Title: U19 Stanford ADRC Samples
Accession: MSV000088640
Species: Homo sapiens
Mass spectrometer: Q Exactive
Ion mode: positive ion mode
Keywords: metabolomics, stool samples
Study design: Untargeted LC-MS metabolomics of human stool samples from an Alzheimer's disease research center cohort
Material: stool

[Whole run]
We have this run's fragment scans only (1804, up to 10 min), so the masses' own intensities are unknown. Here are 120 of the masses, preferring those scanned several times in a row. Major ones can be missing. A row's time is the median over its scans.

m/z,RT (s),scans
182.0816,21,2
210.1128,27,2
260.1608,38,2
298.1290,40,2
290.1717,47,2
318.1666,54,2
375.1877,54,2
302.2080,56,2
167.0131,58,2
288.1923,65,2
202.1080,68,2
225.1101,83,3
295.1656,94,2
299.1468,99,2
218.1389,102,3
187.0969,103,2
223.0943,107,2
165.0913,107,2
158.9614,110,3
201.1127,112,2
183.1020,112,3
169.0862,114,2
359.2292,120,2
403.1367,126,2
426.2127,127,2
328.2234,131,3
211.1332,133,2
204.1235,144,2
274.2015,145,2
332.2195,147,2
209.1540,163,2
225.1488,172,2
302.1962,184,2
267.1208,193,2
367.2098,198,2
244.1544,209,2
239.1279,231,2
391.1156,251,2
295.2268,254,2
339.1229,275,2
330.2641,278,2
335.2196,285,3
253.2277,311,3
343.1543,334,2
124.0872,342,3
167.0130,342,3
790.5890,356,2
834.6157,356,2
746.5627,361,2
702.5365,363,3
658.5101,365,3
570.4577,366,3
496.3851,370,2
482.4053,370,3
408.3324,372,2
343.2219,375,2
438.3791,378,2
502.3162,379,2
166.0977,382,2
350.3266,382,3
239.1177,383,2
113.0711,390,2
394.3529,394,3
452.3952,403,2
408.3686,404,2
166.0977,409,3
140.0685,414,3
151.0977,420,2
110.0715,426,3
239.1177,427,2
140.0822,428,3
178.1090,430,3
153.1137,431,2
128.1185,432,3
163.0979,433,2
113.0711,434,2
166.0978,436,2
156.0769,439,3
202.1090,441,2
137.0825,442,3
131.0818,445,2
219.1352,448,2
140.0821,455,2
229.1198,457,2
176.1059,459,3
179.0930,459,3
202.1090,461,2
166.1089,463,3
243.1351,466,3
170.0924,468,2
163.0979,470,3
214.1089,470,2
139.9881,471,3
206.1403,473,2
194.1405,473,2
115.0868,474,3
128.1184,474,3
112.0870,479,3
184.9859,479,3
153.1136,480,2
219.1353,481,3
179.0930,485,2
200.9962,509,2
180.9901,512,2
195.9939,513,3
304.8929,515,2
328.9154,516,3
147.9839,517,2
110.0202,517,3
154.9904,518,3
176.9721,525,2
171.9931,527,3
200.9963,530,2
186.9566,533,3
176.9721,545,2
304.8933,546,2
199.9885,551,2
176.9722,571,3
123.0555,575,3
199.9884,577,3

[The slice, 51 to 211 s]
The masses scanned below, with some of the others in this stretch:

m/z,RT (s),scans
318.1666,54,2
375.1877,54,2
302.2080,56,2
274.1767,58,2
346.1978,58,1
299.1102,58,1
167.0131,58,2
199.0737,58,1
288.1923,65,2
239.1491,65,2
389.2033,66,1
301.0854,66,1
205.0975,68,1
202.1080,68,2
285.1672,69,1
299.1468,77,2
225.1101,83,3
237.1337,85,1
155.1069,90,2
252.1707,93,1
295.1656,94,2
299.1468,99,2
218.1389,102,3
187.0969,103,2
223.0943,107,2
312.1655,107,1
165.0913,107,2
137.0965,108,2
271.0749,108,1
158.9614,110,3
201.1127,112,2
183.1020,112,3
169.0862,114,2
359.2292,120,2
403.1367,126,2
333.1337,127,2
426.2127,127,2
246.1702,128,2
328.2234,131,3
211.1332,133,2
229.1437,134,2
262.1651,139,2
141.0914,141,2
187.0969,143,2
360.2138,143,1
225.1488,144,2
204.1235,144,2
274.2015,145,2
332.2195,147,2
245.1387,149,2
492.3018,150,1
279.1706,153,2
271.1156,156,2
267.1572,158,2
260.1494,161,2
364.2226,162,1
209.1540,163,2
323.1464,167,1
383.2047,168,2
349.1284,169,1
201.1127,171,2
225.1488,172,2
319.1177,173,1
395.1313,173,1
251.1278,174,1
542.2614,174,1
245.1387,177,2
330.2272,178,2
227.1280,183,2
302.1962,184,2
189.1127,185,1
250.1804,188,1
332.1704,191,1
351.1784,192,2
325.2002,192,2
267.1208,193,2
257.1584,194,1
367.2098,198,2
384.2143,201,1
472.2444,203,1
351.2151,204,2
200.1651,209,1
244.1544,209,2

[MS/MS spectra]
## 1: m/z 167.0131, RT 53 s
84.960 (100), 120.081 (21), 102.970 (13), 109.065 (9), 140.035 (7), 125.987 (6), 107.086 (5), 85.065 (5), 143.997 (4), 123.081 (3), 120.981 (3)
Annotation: Likely calcium adduct ion: CaC5H7N2O2+.

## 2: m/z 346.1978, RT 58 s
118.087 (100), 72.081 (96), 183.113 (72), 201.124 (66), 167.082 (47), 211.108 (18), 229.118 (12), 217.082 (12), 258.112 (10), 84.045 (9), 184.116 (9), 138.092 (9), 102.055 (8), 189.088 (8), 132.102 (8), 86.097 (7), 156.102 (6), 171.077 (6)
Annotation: [M+H]+ of C15H27N3O6; a weak lead is Glu-Val-Val, CC(C)C(NC(=O)C(NC(=O)C(N)CCC(=O)O)C(C)C)C(=O)O or something close to it. Class: Polypeptides.
Peaks:
229.118 C10H17N2O4+
217.082 C8H13N2O5+
211.108 C10H15N2O3+
201.124 C9H17N2O3+
189.088 C7H13N2O4+
183.113 C9H15N2O2+
171.077 C7H11N2O3+
167.082 C8H11N2O2+
156.102 C8H14NO2+
138.092 C8H12NO+
132.102 C6H14NO2+
118.087 C5H12NO2+
102.055 C4H8NO2+
86.097 C5H12N+
84.045 C4H6NO+
72.081 C4H10N+

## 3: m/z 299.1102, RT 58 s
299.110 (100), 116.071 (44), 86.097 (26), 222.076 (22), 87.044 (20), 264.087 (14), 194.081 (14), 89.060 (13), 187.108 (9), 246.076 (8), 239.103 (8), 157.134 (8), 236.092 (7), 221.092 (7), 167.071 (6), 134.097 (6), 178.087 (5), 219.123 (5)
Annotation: Small ions: 134.097 C9H12N+, 116.071 C5H10NO2+, 89.060 C4H9O2+, 87.044 C4H7O2+, 86.097 C5H12N+. Possible markers: 89.060 (polyethylene glycol unit), 86.097 (leucine or isoleucine immonium).

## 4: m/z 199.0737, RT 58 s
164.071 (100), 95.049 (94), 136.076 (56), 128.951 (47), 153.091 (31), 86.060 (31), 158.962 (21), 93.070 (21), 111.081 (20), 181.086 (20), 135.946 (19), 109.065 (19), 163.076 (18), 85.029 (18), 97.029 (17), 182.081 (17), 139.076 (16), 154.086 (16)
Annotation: Small ions: 136.076 C8H10NO+, 111.081 C7H11O+, 109.065 C7H9O+, 97.029 C5H5O2+, 95.049 C6H7O+, 93.070 C7H9+, 85.029 C4H5O2+. Possible markers: 136.076 (tyrosine immonium).

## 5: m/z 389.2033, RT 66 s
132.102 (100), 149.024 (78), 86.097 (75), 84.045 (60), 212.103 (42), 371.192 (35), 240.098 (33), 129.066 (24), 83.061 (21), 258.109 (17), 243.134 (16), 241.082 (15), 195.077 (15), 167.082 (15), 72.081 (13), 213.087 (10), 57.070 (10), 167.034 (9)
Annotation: Ion C16H29N4O7+, likely [M+H]+ of C16H28N4O7; structure open.
Ranked candidates for C16H28N4O7 [M+H]+:
Glu-Gln-Leu, CC(C)CC(NC(=O)C(CCC(N)=O)NC(=O)C(N)CCC(=O)O)C(=O)O (0.18)
Gln-Glu-Leu, CC(C)CC(NC(=O)C(CCC(=O)O)NC(=O)C(N)CCC(N)=O)C(=O)O (0.06)
Glu-Gln-Ile, CCC(C)C(NC(=O)C(CCC(N)=O)NC(=O)C(N)CCC(=O)O)C(=O)O (0.04)
something else (0.72)
Peaks:
371.192 C16H27N4O6+ (H2O lost)
258.109 C10H16N3O5+
243.134 C11H19N2O4+
241.082 C10H13N2O5+
240.098 C10H14N3O4+
213.087 C9H13N2O4+
212.103 C9H14N3O3+
195.077 C9H11N2O3+
167.082 C8H11N2O2+
167.034 C8H7O4+
149.024 C8H5O3+
132.102 C6H14NO2+
129.066 C5H9N2O2+
86.097 C5H12N+
84.045 C4H6NO+
83.061 C4H7N2+
72.081 C4H10N+
57.070 C4H9+

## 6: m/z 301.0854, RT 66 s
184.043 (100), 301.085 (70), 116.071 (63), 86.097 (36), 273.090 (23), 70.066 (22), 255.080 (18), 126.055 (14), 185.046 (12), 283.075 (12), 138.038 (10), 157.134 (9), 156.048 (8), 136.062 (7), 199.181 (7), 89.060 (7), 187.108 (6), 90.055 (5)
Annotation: Ion C12H17N2O5S+, likely [M+H]+ of C12H16N2O5S; structure open.
Peaks:
301.085 C12H17N2O5S+ precursor
283.075 C12H15N2O4S+ (H2O lost)
273.090 C11H17N2O4S+ (CO lost)
255.080 C11H15N2O3S+ (CH2O2 lost)
187.108 C8H15N2O3+
184.043 C8H10NO2S+
156.048 C7H10NOS+
138.038 C7H8NS+
126.055 C6H8NO2+
116.071 C5H10NO2+
90.055 C3H8NO2+
89.060 C4H9O2+
86.097 C5H12N+
70.066 C4H8N+

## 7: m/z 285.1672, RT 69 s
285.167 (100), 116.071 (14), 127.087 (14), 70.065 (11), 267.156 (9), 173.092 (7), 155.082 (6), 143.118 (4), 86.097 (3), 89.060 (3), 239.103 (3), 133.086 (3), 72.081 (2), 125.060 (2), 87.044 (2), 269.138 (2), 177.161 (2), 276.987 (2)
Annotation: Best formula C11H20N6O3 as [M+H]+; not identified further.
Peaks:
285.167 C11H21N6O3+ precursor
267.156 C11H19N6O2+ (H2O lost)
173.092 C7H13N2O3+
155.082 C7H11N2O2+
143.118 C7H15N2O+
127.087 C6H11N2O+
125.060 C7H9O2+
116.071 C5H10NO2+
87.044 C4H7O2+
86.097 C5H12N+
72.081 C4H10N+
70.065 C4H8N+

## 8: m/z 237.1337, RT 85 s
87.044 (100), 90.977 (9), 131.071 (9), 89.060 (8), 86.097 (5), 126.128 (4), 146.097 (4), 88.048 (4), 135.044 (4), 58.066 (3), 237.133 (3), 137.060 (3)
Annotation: Ion C10H21O6+, likely [M+H]+ of C10H20O6; structure open.
Peaks:
237.133 C10H21O6+ precursor
131.071 C6H11O3+
89.060 C4H9O2+
87.044 C4H7O2+

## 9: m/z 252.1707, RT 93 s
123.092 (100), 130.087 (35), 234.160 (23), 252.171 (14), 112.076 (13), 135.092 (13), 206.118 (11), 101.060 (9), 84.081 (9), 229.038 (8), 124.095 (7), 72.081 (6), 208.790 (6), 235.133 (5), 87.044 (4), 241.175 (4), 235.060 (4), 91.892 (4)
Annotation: The ion is C13H22N3O2+.
Peaks:
252.171 C13H22N3O2+ precursor
234.160 C13H20N3O+ (H2O lost)
206.118 C12H16NO2+ (CH6N2 lost)
135.092 C8H11N2+
130.087 C6H12NO2+
123.092 C7H11N2+
112.076 C6H10NO+
101.060 C5H9O2+
87.044 C4H7O2+
84.081 C5H10N+
72.081 C4H10N+

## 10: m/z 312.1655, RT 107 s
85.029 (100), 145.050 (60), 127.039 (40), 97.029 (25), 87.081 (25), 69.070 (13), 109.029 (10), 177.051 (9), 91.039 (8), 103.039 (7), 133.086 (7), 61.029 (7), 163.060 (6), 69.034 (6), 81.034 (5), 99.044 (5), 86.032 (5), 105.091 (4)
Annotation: Ion C12H26NO8+, likely [M+NH4]+ of C12H22O8; structure open.
Peaks:
163.060 C6H11O5+
145.050 C6H9O4+
133.086 C6H13O3+
127.039 C6H7O3+
109.029 C6H5O2+
105.091 C5H13O2+
103.039 C4H7O3+
99.044 C5H7O2+
97.029 C5H5O2+
91.039 C3H7O3+
87.081 C5H11O+
85.029 C4H5O2+
81.034 C5H5O+
69.070 C5H9+
69.034 C4H5O+
61.029 C2H5O2+

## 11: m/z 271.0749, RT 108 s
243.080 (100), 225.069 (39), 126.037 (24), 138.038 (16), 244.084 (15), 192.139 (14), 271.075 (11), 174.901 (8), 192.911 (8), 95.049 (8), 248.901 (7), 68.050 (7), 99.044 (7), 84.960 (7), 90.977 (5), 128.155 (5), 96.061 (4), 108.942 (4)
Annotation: Ion formula probably C11H15N2O4S+.
Peaks:
271.075 C11H15N2O4S+ precursor
243.080 C10H15N2O3S+ (CO lost)
225.069 C10H13N2O2S+ (CH2O2 lost)
138.038 C7H8NS+
126.037 C6H8NS+
99.044 C5H7O2+
95.049 C6H7O+
68.050 C4H6N+

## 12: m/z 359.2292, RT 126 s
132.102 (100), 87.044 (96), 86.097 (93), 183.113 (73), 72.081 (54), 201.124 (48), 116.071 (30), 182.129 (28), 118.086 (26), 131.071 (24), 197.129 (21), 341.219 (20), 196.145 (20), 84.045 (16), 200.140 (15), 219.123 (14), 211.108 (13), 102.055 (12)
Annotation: Ion C16H31N4O5+, likely [M+H]+ of C16H30N4O5; structure open.
Peaks:
341.219 C16H29N4O4+ (H2O lost)
219.123 C10H19O5+
211.108 C10H15N2O3+
201.124 C9H17N2O3+
200.140 C9H18N3O2+
197.129 C10H17N2O2+
196.145 C10H18N3O+
183.113 C9H15N2O2+
182.129 C9H16N3O+
132.102 C6H14NO2+
131.071 C6H11O3+
118.086 C5H12NO2+
116.071 C5H10NO2+
102.055 C4H8NO2+
87.044 C4H7O2+
86.097 C5H12N+
84.045 C4H6NO+
72.081 C4H10N+

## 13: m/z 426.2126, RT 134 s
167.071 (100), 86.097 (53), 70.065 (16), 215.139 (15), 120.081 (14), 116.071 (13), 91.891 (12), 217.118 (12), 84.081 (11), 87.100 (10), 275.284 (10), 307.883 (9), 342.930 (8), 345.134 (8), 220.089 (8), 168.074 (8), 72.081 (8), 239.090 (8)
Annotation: The ion is C21H32NO8+.
Peaks:
345.134 C19H21O6+
167.071 C9H11O3+

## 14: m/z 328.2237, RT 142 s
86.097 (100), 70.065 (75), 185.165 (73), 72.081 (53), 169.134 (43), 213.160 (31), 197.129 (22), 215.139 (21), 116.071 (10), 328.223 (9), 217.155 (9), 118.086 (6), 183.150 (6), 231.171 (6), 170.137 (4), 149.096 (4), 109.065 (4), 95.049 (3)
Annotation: Ion C16H30N3O4+, likely [M+H]+ of C16H29N3O4; structure open.
Ranked candidates for C16H29N3O4 [M+H]+:
Ile-Val-Pro, CCC(C)C(N)C(=O)NC(C(=O)N1CCCC1C(=O)O)C(C)C (0.08)
Leu-Val-Pro, CC(C)CC(N)C(=O)NC(C(=O)N1CCCC1C(=O)O)C(C)C (0.05)
something else (0.87)
Peaks:
328.223 C16H30N3O4+ precursor
231.171 C11H23N2O3+ (C5H7NO lost)
217.155 C10H21N2O3+
215.139 C10H19N2O3+
213.160 C11H21N2O2+
197.129 C10H17N2O2+
185.165 C10H21N2O+
183.150 C10H19N2O+
169.134 C9H17N2O+
149.096 C10H13O+
118.086 C5H12NO2+
116.071 C5H10NO2+
86.097 C5H12N+
72.081 C4H10N+
70.065 C4H8N+

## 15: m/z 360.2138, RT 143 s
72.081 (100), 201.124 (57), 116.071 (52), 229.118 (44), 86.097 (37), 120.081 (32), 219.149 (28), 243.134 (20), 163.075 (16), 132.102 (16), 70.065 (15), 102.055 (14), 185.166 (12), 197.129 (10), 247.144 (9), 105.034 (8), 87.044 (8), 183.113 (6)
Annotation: Ion C16H30N3O6+, likely [M+H]+ of C16H29N3O6; structure open.
Peaks:
247.144 C14H19N2O2+
243.134 C11H19N2O4+
229.118 C10H17N2O4+
219.149 C13H19N2O+
201.124 C9H17N2O3+
197.129 C10H17N2O2+
185.166 C10H21N2O+
183.113 C9H15N2O2+
163.075 C10H11O2+
132.102 C6H14NO2+
120.081 C8H10N+
116.071 C5H10NO2+
105.034 C7H5O+
102.055 C4H8NO2+
87.044 C4H7O2+
86.097 C5H12N+
72.081 C4H10N+
70.065 C4H8N+

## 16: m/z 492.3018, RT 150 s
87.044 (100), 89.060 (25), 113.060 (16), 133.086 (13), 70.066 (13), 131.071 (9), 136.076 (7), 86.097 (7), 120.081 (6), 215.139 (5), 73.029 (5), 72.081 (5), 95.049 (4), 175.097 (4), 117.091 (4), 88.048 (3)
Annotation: Ion formula probably C20H46NO12+.
Peaks:
175.097 C8H15O4+
133.086 C6H13O3+
131.071 C6H11O3+
113.060 C6H9O2+
95.049 C6H7O+
89.060 C4H9O2+
87.044 C4H7O2+
73.029 C3H5O2+

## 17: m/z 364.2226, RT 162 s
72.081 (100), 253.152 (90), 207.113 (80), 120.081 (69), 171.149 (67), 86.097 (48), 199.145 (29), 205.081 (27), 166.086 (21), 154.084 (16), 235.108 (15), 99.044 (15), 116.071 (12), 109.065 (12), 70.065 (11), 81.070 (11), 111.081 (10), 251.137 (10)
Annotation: Ion C19H30N3O4+, likely [M+H]+ of C19H29N3O4; structure open. Class: Polypeptides.
Ranked candidates for C19H29N3O4 [M+H]+:
Val-Val-Phe, CC(C)C(N)C(=O)NC(C(=O)NC(Cc1ccccc1)C(=O)O)C(C)C (0.11)
something else (0.89)
Peaks:
235.108 C12H15N2O3+
207.113 C11H15N2O2+
199.145 C10H19N2O2+
171.149 C9H19N2O+
166.086 C9H12NO2+
120.081 C8H10N+
116.071 C5H10NO2+
111.081 C7H11O+
109.065 C7H9O+
99.044 C5H7O2+
86.097 C5H12N+
81.070 C6H9+
72.081 C4H10N+
70.065 C4H8N+

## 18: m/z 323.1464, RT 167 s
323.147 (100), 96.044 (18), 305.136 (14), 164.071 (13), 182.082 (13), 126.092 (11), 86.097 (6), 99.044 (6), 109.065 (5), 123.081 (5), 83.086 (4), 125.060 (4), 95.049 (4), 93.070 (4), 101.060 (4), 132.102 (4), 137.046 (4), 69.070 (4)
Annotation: Level 4: C13H18N6O4 | [M+H]+.
Peaks:
323.147 C13H19N6O4+ precursor
305.136 C13H17N6O3+ (H2O lost)
182.082 C9H12NO3+
164.071 C9H10NO2+
137.046 C5H5N4O+
132.102 C6H14NO2+
126.092 C7H12NO+
125.060 C7H9O2+
123.081 C8H11O+
109.065 C7H9O+
101.060 C5H9O2+
99.044 C5H7O2+
96.044 C5H6NO+
95.049 C6H7O+
93.070 C7H9+
86.097 C5H12N+
83.086 C6H11+
69.070 C5H9+

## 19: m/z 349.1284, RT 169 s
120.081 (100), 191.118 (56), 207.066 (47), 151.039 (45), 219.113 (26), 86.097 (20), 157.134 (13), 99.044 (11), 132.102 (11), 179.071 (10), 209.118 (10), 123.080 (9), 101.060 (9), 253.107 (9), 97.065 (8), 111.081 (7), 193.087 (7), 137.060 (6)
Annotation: Small ions: 157.134 C8H17N2O+, 137.060 C8H9O2+, 132.102 C6H14NO2+, 123.080 C8H11O+, 120.081 C8H10N+, 111.081 C7H11O+, 101.060 C5H9O2+, 99.044 C5H7O2+, 97.065 C6H9O+, 86.097 C5H12N+. Possible markers: 120.081 (phenylalanine immonium), 86.097 (leucine or isoleucine immonium).

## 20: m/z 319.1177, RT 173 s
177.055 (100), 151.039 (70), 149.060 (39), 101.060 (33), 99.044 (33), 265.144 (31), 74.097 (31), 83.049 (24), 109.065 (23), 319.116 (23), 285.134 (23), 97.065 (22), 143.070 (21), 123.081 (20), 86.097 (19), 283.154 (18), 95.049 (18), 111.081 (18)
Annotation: Small ions: 143.070 C7H11O3+, 123.081 C8H11O+, 111.081 C7H11O+, 109.065 C7H9O+, 101.060 C5H9O2+, 99.044 C5H7O2+, 97.065 C6H9O+, 95.049 C6H7O+, 86.097 C5H12N+, 83.049 C5H7O+, 74.097 C4H12N+. Possible markers: 86.097 (leucine or isoleucine immonium).

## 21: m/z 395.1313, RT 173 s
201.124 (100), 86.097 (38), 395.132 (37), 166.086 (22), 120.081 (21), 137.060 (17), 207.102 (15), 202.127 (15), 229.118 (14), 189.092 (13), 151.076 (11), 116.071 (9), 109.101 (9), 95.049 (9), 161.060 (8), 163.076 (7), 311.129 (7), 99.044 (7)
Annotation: Small ions: 137.060 C8H9O2+, 120.081 C8H10N+, 116.071 C5H10NO2+, 109.101 C8H13+, 99.044 C5H7O2+, 95.049 C6H7O+, 86.097 C5H12N+. Possible markers: 120.081 (phenylalanine immonium), 86.097 (leucine or isoleucine immonium).

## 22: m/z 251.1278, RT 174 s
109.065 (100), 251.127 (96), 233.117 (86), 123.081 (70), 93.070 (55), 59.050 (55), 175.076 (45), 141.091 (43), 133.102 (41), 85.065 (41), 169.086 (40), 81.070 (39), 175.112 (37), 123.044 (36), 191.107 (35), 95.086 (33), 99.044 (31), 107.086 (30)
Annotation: The ion is C14H19O4+.
Peaks:
251.127 C14H19O4+ precursor
233.117 C14H17O3+ (H2O lost)
191.107 C12H15O2+ (C2H4O2 lost)
175.112 C12H15O+ (C2H4O3 lost)
175.076 C11H11O2+ (C3H8O2 lost)
169.086 C9H13O3+ (C5H6O lost)
141.091 C8H13O2+
133.102 C10H13+
123.081 C8H11O+
123.044 C7H7O2+
109.065 C7H9O+
107.086 C8H11+
99.044 C5H7O2+
95.086 C7H11+
93.070 C7H9+
85.065 C5H9O+
81.070 C6H9+
59.050 C3H7O+

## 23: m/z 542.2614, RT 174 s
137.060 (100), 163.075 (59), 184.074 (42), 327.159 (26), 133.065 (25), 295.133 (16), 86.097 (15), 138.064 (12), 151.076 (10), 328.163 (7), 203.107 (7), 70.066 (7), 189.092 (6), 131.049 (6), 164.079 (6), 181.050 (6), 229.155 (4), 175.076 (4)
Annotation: Small ions: 151.076 C9H11O2+, 137.060 C8H9O2+, 86.097 C5H12N+, 70.066 C4H8N+.

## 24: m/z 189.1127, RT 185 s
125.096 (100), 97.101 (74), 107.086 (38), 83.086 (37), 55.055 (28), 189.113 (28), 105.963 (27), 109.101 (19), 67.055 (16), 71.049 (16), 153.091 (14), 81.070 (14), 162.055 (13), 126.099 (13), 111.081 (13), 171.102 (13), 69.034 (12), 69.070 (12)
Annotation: The ion is C9H17O4+.
Peaks:
189.113 C9H17O4+ precursor
171.102 C9H15O3+ (H2O lost)
153.091 C9H13O2+ (2 H2O lost)
125.096 C8H13O+ (CH2O2 + H2O lost)
111.081 C7H11O+ (C2H6O3 lost)
109.101 C8H13+ (CH4O4 lost)
107.086 C8H11+
97.101 C7H13+ (C2H4O4 lost)
83.086 C6H11+
81.070 C6H9+
71.049 C4H7O+
69.070 C5H9+
69.034 C4H5O+
67.055 C5H7+
55.055 C4H7+

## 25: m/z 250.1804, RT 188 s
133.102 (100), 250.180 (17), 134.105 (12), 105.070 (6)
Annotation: The ion is C15H24NO2+.
Peaks:
250.180 C15H24NO2+ precursor
133.102 C10H13+
105.070 C8H9+

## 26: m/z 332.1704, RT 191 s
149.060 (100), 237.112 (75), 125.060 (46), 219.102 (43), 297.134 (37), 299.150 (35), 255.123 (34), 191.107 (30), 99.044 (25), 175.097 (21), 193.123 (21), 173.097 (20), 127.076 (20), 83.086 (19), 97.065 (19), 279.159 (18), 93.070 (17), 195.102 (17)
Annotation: Ion C15H26NO7+, likely [M+NH4]+ of C15H22O7; structure open.
Peaks:
297.134 C15H21O6+ (H2O + NH3 lost)
255.123 C13H19O5+ (C2H7NO2 lost)
237.112 C13H17O4+
219.102 C13H15O3+
195.102 C11H15O3+
193.123 C12H17O2+
191.107 C12H15O2+
175.097 C8H15O4+
173.097 C12H13O+
149.060 C9H9O2+
127.076 C7H11O2+
125.060 C7H9O2+
99.044 C5H7O2+
97.065 C6H9O+
93.070 C7H9+
83.086 C6H11+

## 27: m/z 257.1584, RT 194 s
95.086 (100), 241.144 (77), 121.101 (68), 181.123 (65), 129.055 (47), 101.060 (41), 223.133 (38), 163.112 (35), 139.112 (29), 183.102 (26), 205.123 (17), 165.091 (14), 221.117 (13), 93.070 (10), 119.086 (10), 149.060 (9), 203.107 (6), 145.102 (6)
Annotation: Small ions: 139.112 C9H15O+, 121.101 C9H13+, 101.060 C5H9O2+, 95.086 C7H11+, 93.070 C7H9+.

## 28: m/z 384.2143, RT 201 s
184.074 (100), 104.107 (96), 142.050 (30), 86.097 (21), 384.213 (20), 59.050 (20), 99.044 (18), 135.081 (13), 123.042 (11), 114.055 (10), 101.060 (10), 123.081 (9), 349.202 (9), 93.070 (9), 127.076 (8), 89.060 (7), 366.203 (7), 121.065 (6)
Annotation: Likely the lipid LPC 8:0 (C16H34NO7P, [M+H]+).
Peaks:
384.213 C16H35NO7P+ precursor
184.074 C5H15NO4P+
142.050 C6H8NO3+
135.081 C9H11O+
127.076 C7H11O2+
123.081 C8H11O+
121.065 C8H9O+
114.055 C5H8NO2+
104.107 C5H14NO+
101.060 C5H9O2+
99.044 C5H7O2+
93.070 C7H9+
89.060 C4H9O2+
86.097 C5H12N+
59.050 C3H7O+

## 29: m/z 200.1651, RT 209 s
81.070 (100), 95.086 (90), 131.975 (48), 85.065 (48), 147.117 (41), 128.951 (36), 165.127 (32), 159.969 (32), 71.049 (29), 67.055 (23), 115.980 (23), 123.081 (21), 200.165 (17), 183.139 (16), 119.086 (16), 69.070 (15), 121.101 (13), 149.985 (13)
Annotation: The ion is C11H22NO2+.
Peaks:
200.165 C11H22NO2+ precursor
183.139 C11H19O2+ (NH3 lost)
165.127 C11H17O+ (H2O + NH3 lost)
147.117 C11H15+ (2 H2O + NH3 lost)
123.081 C8H11O+
121.101 C9H13+
119.086 C9H11+
95.086 C7H11+
85.065 C5H9O+
81.070 C6H9+
71.049 C4H7O+
69.070 C5H9+
67.055 C5H7+

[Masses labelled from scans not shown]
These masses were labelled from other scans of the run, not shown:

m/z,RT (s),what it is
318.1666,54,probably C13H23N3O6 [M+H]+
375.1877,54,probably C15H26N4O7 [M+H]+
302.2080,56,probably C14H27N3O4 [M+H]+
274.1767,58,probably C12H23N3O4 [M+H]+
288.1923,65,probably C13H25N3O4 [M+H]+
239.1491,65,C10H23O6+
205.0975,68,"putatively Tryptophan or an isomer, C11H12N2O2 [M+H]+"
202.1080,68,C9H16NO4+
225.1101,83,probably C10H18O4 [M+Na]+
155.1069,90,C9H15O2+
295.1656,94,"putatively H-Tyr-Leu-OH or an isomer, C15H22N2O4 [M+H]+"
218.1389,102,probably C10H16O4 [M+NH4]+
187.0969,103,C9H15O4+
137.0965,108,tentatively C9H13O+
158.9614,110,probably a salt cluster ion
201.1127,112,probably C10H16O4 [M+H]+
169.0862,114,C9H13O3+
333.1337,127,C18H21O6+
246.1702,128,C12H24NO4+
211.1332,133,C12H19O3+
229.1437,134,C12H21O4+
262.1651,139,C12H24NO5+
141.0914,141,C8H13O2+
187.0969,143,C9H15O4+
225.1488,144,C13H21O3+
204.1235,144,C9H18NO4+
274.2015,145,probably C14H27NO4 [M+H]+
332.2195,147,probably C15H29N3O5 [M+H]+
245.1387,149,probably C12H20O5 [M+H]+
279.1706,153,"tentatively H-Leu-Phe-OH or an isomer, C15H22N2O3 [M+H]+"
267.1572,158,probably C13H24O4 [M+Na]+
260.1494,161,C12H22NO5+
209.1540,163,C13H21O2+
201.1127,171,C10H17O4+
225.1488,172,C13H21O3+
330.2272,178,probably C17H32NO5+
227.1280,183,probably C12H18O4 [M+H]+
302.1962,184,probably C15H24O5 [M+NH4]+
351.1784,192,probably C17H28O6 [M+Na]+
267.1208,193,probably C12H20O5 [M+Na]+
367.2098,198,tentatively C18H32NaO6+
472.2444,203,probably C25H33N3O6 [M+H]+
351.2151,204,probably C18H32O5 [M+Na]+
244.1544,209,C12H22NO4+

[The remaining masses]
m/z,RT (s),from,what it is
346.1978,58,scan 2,"tentatively Glu-Val-Val or an isomer, C15H27N3O6 [M+H]+"
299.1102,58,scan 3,unlabelled
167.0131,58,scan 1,probably a calcium adduct ion
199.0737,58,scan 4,unlabelled
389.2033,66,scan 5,probably C16H28N4O7 [M+H]+
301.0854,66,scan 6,probably C12H16N2O5S [M+H]+
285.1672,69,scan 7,probably C11H20N6O3 [M+H]+
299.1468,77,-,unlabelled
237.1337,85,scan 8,probably C10H20O6 [M+H]+
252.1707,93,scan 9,C13H22N3O2+
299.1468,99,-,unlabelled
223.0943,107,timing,probably [M+Na]+ of the molecule that gives 201.1127 (C10H16O4)
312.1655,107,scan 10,probably C12H22O8 [M+NH4]+
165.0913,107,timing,probably [M+H-2H2O]+ of the molecule that gives 201.1127 (C10H16O4)
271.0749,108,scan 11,tentatively C11H15N2O4S+
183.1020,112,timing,probably [M+H-H2O]+ of the molecule that gives 201.1127 (C10H16O4)
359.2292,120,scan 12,probably C16H30N4O5 [M+H]+
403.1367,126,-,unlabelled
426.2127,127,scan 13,C21H32NO8+
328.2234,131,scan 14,probably C16H29N3O4 [M+H]+
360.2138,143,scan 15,probably C16H29N3O6 [M+H]+
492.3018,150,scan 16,tentatively C20H46NO12+
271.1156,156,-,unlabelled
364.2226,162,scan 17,probably C19H29N3O4 [M+H]+
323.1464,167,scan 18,probably C13H18N6O4 [M+H]+
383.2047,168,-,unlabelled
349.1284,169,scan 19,unlabelled
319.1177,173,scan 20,unlabelled
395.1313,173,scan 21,unlabelled
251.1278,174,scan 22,C14H19O4+
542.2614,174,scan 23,unlabelled
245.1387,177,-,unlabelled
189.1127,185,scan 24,C9H17O4+
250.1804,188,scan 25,C15H24NO2+
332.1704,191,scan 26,probably C15H22O7 [M+NH4]+
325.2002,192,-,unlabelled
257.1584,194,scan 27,unlabelled
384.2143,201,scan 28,"likely LPC 8:0, C16H34NO7P [M+H]+, often an added standard"
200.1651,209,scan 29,C11H22NO2+

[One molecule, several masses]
- At 112 s, 4 masses probably come from one molecule, C10H16O4: 201.1127 [M+H]+, 223.0943 [M+Na]+, 183.1020 [M+H-H2O]+ and 165.0913 [M+H-2H2O]+.